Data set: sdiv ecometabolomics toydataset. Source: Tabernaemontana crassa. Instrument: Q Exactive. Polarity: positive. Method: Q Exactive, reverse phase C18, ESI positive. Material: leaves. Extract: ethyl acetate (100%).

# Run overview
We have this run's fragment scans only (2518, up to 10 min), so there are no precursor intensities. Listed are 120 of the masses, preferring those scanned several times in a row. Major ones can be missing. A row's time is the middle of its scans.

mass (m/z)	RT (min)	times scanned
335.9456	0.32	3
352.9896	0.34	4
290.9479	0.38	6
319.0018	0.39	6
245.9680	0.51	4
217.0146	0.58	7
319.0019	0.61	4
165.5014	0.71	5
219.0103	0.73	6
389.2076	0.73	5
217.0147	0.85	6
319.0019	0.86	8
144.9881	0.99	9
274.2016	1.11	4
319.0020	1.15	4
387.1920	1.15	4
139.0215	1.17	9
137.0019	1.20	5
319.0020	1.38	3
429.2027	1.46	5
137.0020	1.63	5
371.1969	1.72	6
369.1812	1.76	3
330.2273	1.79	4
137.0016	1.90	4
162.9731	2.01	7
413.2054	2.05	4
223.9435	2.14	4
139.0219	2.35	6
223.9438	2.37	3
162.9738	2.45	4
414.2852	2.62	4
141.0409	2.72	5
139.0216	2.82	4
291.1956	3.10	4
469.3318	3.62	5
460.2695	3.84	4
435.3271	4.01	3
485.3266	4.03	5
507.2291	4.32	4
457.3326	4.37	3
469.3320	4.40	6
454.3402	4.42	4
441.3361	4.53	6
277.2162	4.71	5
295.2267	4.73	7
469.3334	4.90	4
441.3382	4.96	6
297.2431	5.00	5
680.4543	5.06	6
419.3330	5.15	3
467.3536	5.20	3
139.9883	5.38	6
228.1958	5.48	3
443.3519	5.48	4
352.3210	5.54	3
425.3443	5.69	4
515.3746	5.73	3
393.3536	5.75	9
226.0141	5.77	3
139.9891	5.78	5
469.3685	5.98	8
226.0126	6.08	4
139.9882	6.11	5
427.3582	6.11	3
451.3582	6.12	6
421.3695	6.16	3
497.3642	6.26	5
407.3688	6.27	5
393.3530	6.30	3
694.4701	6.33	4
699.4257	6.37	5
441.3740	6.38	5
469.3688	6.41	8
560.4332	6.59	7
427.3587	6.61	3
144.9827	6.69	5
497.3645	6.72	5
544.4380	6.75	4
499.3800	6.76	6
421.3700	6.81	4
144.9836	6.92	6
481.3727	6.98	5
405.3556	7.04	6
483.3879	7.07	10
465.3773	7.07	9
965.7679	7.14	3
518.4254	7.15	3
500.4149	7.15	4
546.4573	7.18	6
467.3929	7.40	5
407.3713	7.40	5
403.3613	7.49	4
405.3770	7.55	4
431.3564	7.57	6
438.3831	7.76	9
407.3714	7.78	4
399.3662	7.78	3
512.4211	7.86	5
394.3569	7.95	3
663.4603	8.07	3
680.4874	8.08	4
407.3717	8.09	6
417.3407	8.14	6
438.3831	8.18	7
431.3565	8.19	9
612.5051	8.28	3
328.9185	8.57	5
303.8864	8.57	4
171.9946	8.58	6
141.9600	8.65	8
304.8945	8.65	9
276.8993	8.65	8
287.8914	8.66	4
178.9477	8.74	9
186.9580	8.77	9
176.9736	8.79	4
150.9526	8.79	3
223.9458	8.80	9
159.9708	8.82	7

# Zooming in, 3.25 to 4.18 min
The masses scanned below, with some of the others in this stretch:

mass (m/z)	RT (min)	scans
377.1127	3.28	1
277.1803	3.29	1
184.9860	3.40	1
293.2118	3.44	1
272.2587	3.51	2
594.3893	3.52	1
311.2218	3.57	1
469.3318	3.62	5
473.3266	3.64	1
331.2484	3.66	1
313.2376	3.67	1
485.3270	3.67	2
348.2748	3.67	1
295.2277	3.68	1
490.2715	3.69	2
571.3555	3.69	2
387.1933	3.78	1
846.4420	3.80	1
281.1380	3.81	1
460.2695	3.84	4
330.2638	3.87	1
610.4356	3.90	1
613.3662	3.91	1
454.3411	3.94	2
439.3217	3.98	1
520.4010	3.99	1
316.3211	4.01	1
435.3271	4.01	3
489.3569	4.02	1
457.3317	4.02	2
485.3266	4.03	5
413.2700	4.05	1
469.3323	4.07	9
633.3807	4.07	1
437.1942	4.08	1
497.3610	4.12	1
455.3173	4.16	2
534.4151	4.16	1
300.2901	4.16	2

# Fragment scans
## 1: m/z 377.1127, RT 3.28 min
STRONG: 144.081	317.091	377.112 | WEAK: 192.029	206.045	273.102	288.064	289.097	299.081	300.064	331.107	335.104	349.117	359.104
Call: Formula candidates: C21H17N2O5+ 0.66; C14H22N2O8P+ 0.13; C13H21N4O7S+ 0.09. If right, neutral C21H16N2O5, [M+H]+. Assuming C21H17N2O5+: peaks explained: 349.117 C20H17N2O4+, 331.107 C20H15N2O3+, 317.091 C19H13N2O3+, 299.081 C19H11N2O2+, 289.097 C18H13N2O2+, 206.045 C10H8NO4+, 192.029 C9H6NO4+, 144.081 C10H10N+. Mass differences fit CO to 349.117, CH2O2 to 331.107, C2H4O2 to 317.091.

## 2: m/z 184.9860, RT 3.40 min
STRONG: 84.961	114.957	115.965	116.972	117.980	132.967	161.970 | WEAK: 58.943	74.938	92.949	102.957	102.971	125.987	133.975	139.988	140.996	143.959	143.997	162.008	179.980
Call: Likely inorganic or metal-containing ion.

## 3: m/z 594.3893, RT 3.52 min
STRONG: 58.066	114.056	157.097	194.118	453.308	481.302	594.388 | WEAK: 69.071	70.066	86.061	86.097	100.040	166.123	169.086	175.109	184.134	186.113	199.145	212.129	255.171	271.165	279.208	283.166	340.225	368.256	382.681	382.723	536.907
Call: Likely formula C30H51N5O7 ([M+H]+, ion C30H52N5O7+). Likely class: Peptidomimetics.
Peaks: 58.066: C3H8N+; 69.071: C5H9+; 70.066: C4H8N+; 86.061: C4H8NO+; 86.097: C5H12N+; 100.040: C4H6NO2+; 114.056: C5H8NO2+; 157.097: C7H13N2O2+; 166.123: C10H16NO+; 175.109: C7H15N2O3+; 184.134: C10H18NO2+; 186.113: C9H16NO3+; 194.118: C11H16NO2+; 199.145: C10H19N2O2+; 212.129: C11H18NO3+; 283.166: C14H23N2O4+; 340.225: C17H30N3O4+; 453.308: C23H41N4O5+; 481.302: C24H41N4O6+; 594.388: C30H52N5O7+ (precursor)

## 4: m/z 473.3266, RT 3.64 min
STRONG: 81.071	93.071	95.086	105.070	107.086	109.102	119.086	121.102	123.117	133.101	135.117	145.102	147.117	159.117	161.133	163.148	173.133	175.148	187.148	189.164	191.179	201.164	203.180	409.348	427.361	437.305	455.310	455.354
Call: Mass differences fit 2 H2O to 437.305. Fragments with one fitting formula: 161.133 C12H17+, 123.117 C9H15+, 119.086 C9H11+, 109.102 C8H13+, 107.086 C8H11+, 105.070 C8H9+, 95.086 C7H11+, 93.071 C7H9+, 81.071 C6H9+.

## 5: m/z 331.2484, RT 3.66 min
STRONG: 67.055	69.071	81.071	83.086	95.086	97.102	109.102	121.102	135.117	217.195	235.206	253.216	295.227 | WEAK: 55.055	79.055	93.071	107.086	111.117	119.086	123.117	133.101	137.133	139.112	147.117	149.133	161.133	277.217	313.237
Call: Likely formula C18H34O5 ([M+H]+, ion C18H35O5+).
Peaks: 55.055: C4H7+; 67.055: C5H7+; 69.071: C5H9+; 79.055: C6H7+; 81.071: C6H9+; 83.086: C6H11+; 93.071: C7H9+; 95.086: C7H11+; 97.102: C7H13+; 107.086: C8H11+; 109.102: C8H13+; 111.117: C8H15+; 119.086: C9H11+; 123.117: C9H15+; 133.101: C10H13+; 135.117: C10H15+; 137.133: C10H17+; 139.112: C9H15O+; 147.117: C11H15+; 149.133: C11H17+; 161.133: C12H17+; 217.195: C16H25+; 235.206: C16H27O+; 253.216: C16H29O2+; 277.217: C18H29O2+; 295.227: C18H31O3+; 313.237: C18H33O4+

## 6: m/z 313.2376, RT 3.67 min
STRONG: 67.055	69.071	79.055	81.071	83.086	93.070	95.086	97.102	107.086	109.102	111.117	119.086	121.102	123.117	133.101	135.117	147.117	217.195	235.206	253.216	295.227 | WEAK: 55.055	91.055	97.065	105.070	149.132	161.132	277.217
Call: Comes out with scan 5, and the two masses fit one molecule, C18H34O5, as [M+H]+ there and [M+H-H2O]+ here. That would make the ion C18H33O4+.
Peaks: 55.055: C4H7+; 67.055: C5H7+; 69.071: C5H9+; 79.055: C6H7+; 81.071: C6H9+; 83.086: C6H11+; 91.055: C7H7+; 93.070: C7H9+; 95.086: C7H11+; 97.065: C6H9O+; 97.102: C7H13+; 105.070: C8H9+; 107.086: C8H11+; 109.102: C8H13+; 111.117: C8H15+; 119.086: C9H11+; 123.117: C9H15+; 133.101: C10H13+; 135.117: C10H15+; 147.117: C11H15+; 149.132: C11H17+; 161.132: C12H17+; 277.217: C18H29O2+; 295.227: C18H31O3+

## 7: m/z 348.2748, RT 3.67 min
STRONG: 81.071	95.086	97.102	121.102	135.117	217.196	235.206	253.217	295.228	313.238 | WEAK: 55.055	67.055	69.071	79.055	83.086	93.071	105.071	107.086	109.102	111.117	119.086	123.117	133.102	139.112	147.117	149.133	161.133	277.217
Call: Elutes with scan 5, and together they fit one molecule, C18H34O5, as [M+H]+ there and [M+NH4]+ here. The ion is then C18H38NO5+.
Peaks: 55.055: C4H7+; 67.055: C5H7+; 69.071: C5H9+; 79.055: C6H7+; 81.071: C6H9+; 83.086: C6H11+; 93.071: C7H9+; 95.086: C7H11+; 97.102: C7H13+; 105.071: C8H9+; 107.086: C8H11+; 109.102: C8H13+; 111.117: C8H15+; 119.086: C9H11+; 123.117: C9H15+; 133.102: C10H13+; 135.117: C10H15+; 139.112: C9H15O+; 147.117: C11H15+; 149.133: C11H17+; 161.133: C12H17+; 217.196: C16H25+; 235.206: C16H27O+; 253.217: C16H29O2+; 277.217: C18H29O2+; 295.228: C18H31O3+; 313.238: C18H33O4+

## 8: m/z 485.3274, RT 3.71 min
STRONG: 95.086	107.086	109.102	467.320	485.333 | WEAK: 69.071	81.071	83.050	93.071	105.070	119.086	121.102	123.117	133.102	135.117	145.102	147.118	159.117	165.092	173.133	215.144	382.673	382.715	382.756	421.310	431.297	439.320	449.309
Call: The ion is C30H45O5+.
Peaks: 69.071: C5H9+; 81.071: C6H9+; 83.050: C5H7O+; 93.071: C7H9+; 95.086: C7H11+; 105.070: C8H9+; 107.086: C8H11+; 109.102: C8H13+; 119.086: C9H11+; 123.117: C9H15+; 133.102: C10H13+; 135.117: C10H15+; 145.102: C11H13+; 147.118: C11H15+; 159.117: C12H15+; 165.092: C10H13O2+; 173.133: C13H17+; 215.144: C15H19O+; 421.310: C29H41O2+; 431.297: C30H39O2+; 439.320: C29H43O3+; 449.309: C30H41O3+; 467.320: C30H43O4+; 485.333: C30H45O5+ (precursor)

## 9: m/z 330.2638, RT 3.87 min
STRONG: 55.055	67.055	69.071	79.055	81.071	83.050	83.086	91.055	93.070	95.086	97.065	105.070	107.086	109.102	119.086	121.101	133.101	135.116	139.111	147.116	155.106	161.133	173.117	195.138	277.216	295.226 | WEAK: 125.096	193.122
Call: Likely formula C18H32O4 ([M+NH4]+, ion C18H36NO4+). A better scan would help confirm this.
Peaks: 55.055: C4H7+; 67.055: C5H7+; 69.071: C5H9+; 79.055: C6H7+; 81.071: C6H9+; 83.050: C5H7O+; 83.086: C6H11+; 91.055: C7H7+; 93.070: C7H9+; 95.086: C7H11+; 97.065: C6H9O+; 105.070: C8H9+; 107.086: C8H11+; 109.102: C8H13+; 119.086: C9H11+; 125.096: C8H13O+; 133.101: C10H13+; 135.116: C10H15+; 139.111: C9H15O+; 147.116: C11H15+; 155.106: C9H15O2+; 161.133: C12H17+; 173.117: C9H17O3+; 277.216: C18H29O2+; 295.226: C18H31O3+

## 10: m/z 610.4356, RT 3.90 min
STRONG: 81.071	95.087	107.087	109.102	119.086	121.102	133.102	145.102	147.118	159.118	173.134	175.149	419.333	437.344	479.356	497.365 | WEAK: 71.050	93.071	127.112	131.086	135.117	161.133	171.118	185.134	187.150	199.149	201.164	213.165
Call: Fragments with one fitting formula: 173.134 C13H17+, 171.118 C13H15+, 161.133 C12H17+, 159.118 C12H15+, 147.118 C11H15+, 145.102 C11H13+, 135.117 C10H15+, 133.102 C10H13+, 131.086 C10H11+, 119.086 C9H11+, 109.102 C8H13+, 107.087 C8H11+, 95.087 C7H11+, 93.071 C7H9+, 81.071 C6H9+.

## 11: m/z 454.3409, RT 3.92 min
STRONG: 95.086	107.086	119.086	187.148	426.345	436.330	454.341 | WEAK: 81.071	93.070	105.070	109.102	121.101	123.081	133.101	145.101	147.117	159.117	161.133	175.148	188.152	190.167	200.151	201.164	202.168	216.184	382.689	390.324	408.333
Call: The ion is C30H45O3+. Likely class: Prenol lipids. What was isolated is the M+1 isotope of that ion.

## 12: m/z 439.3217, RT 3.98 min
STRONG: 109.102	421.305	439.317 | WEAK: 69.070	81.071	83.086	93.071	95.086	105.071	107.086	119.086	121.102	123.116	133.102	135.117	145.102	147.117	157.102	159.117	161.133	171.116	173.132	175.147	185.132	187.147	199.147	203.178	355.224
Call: Fragments with one fitting formula: 161.133 C12H17+, 159.117 C12H15+, 157.102 C12H13+, 147.117 C11H15+, 145.102 C11H13+, 133.102 C10H13+, 119.086 C9H11+, 109.102 C8H13+, 107.086 C8H11+, 105.071 C8H9+, 95.086 C7H11+, 93.071 C7H9+, 83.086 C6H11+, 81.071 C6H9+, 69.070 C5H9+.

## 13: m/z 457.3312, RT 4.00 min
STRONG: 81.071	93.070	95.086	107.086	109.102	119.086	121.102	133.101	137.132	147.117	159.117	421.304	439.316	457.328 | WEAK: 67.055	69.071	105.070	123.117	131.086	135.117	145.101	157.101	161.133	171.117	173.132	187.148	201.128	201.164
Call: Fragments with one fitting formula: 119.086 C9H11+, 109.102 C8H13+, 107.086 C8H11+, 95.086 C7H11+, 93.070 C7H9+, 81.071 C6H9+, 69.071 C5H9+, 67.055 C5H7+.

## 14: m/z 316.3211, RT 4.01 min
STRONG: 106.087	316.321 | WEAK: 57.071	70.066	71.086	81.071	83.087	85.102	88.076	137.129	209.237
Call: The ion is C19H42NO2+.
Peaks: 57.071: C4H9+; 71.086: C5H11+; 85.102: C6H13+; 316.321: C19H42NO2+ (precursor)

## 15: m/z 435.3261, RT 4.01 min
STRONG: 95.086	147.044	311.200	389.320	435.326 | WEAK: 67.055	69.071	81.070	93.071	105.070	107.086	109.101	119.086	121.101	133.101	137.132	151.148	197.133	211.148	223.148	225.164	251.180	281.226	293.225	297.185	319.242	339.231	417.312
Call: The ion is C30H43O2+.
Peaks: 67.055: C5H7+; 69.071: C5H9+; 81.070: C6H9+; 93.071: C7H9+; 95.086: C7H11+; 105.070: C8H9+; 107.086: C8H11+; 109.101: C8H13+; 119.086: C9H11+; 133.101: C10H13+; 137.132: C10H17+; 147.044: C9H7O2+; 151.148: C11H19+; 197.133: C15H17+; 211.148: C16H19+; 223.148: C17H19+; 225.164: C17H21+; 251.180: C19H23+; 281.226: C21H29+; 293.225: C22H29+; 297.185: C20H25O2+; 311.200: C21H27O2+; 319.242: C24H31+; 339.231: C23H31O2+; 389.320: C29H41+; 435.326: C30H43O2+ (precursor)

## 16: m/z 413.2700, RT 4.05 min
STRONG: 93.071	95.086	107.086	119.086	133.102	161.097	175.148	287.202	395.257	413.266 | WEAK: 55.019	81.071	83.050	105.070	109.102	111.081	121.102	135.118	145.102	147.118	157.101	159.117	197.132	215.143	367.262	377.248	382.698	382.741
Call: Best ion formula, uncertain: C26H37O4+.
Peaks: 55.019: C3H3O+; 81.071: C6H9+; 83.050: C5H7O+; 93.071: C7H9+; 95.086: C7H11+; 105.070: C8H9+; 107.086: C8H11+; 109.102: C8H13+; 111.081: C7H11O+; 119.086: C9H11+; 133.102: C10H13+; 135.118: C10H15+; 145.102: C11H13+; 147.118: C11H15+; 157.101: C12H13+; 159.117: C12H15+; 161.097: C11H13O+; 175.148: C13H19+; 197.132: C15H17+; 215.143: C15H19O+; 287.202: C19H27O2+; 367.262: C25H35O2+; 377.248: C26H33O2+; 395.257: C26H35O3+; 413.266: C26H37O4+ (precursor)

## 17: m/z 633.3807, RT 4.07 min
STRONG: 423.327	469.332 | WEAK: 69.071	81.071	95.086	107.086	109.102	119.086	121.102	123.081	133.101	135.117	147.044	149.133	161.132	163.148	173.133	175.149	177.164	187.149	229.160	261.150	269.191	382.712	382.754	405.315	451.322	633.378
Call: Likely formula C39H52O7 ([M+H]+, ion C39H53O7+). Likely class: Prenol lipids.
Peaks: 69.071: C5H9+; 81.071: C6H9+; 95.086: C7H11+; 107.086: C8H11+; 109.102: C8H13+; 119.086: C9H11+; 133.101: C10H13+; 147.044: C9H7O2+; 149.133: C11H17+; 161.132: C12H17+; 173.133: C13H17+; 175.149: C13H19+; 187.149: C14H19+; 269.191: C19H25O+; 405.315: C29H41O+; 423.327: C29H43O2+; 451.322: C30H43O3+; 469.332: C30H45O4+; 633.378: C39H53O7+ (precursor)

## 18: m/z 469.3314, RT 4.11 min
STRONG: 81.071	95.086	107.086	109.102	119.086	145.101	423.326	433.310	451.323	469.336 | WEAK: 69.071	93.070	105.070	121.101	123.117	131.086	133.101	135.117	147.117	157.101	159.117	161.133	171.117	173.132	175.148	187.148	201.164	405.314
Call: The ion is C30H45O4+. Likely class: Prenol lipids.
Peaks: 69.071: C5H9+; 81.071: C6H9+; 93.070: C7H9+; 95.086: C7H11+; 105.070: C8H9+; 107.086: C8H11+; 109.102: C8H13+; 119.086: C9H11+; 123.117: C9H15+; 131.086: C10H11+; 133.101: C10H13+; 135.117: C10H15+; 145.101: C11H13+; 147.117: C11H15+; 157.101: C12H13+; 159.117: C12H15+; 161.133: C12H17+; 171.117: C13H15+; 173.132: C13H17+; 175.148: C13H19+; 187.148: C14H19+; 201.164: C15H21+; 405.314: C29H41O+; 423.326: C29H43O2+; 433.310: C30H41O2+; 451.323: C30H43O3+; 469.336: C30H45O4+ (precursor)

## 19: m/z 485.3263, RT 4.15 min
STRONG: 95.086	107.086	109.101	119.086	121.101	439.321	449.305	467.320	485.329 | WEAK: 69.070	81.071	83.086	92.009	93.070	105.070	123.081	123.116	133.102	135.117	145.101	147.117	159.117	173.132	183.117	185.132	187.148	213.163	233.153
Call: Level 3: related to the [M+H-H2O]+ ion of enoxolone, CC1(C(=O)O)CCC2(C)CCC3(C)C(=CC(=O)C4C5(C)CCC(O)C(C)(C)C5CCC43C)C2C1, with +O2 (+31.9898 Da). Ion formula C30H45O5+. Treat the relationship as a lead only.
Peaks: 69.070: C5H9+; 81.071: C6H9+; 83.086: C6H11+; 93.070: C7H9+; 95.086: C7H11+; 105.070: C8H9+; 107.086: C8H11+; 109.101: C8H13+; 119.086: C9H11+; 123.116: C9H15+; 133.102: C10H13+; 135.117: C10H15+; 145.101: C11H13+; 147.117: C11H15+; 159.117: C12H15+; 173.132: C13H17+; 183.117: C14H15+; 185.132: C14H17+; 187.148: C14H19+; 233.153: C15H21O2+; 439.321: C29H43O3+; 467.320: C30H43O4+; 485.329: C30H45O5+ (precursor)

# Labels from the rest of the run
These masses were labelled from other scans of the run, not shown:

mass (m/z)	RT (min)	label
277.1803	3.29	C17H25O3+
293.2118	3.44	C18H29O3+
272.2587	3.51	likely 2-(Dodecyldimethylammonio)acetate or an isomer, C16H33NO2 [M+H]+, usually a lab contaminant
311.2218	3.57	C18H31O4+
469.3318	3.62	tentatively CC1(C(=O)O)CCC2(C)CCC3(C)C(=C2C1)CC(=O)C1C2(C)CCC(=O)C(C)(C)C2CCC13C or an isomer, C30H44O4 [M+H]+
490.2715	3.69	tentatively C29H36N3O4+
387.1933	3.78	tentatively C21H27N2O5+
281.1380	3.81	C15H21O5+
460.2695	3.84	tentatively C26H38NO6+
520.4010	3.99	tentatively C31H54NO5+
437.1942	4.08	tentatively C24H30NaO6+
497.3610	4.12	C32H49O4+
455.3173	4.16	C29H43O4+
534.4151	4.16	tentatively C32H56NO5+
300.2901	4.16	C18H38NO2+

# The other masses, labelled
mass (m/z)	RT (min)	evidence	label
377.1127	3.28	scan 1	unknown
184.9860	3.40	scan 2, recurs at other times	probably an inorganic or metal-containing ion (perhaps background, or a peak's tail)
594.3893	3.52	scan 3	probably C30H51N5O7 [M+H]+
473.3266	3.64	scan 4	unknown
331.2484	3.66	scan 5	probably C18H34O5 [M+H]+
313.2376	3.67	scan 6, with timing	probably [M+H-H2O]+ of the molecule that gives 331.2484 (C18H34O5)
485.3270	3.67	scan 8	C30H45O5+
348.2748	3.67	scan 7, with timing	probably [M+NH4]+ of the molecule that gives 331.2484 (C18H34O5)
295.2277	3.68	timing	probably [M+H-2H2O]+ of the molecule that gives 331.2484 (C18H34O5)
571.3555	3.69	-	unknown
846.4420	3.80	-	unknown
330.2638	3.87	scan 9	probably C18H32O4 [M+NH4]+
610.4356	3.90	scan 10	unknown
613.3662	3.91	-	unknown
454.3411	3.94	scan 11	perhaps an isotope peak of C30H45O3+
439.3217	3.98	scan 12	unknown
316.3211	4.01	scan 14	C19H42NO2+
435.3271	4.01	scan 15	C30H43O2+
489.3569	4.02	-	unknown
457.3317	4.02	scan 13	unknown
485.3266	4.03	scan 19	C30H45O5+
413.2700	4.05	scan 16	tentatively C26H37O4+
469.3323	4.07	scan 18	C30H45O4+
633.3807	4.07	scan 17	probably C39H52O7 [M+H]+

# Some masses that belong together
- At 3.66 min, 4 masses probably come from one molecule, C18H34O5: 331.2484 [M+H]+, 348.2748 [M+NH4]+, 313.2376 [M+H-H2O]+ and 295.2277 [M+H-2H2O]+.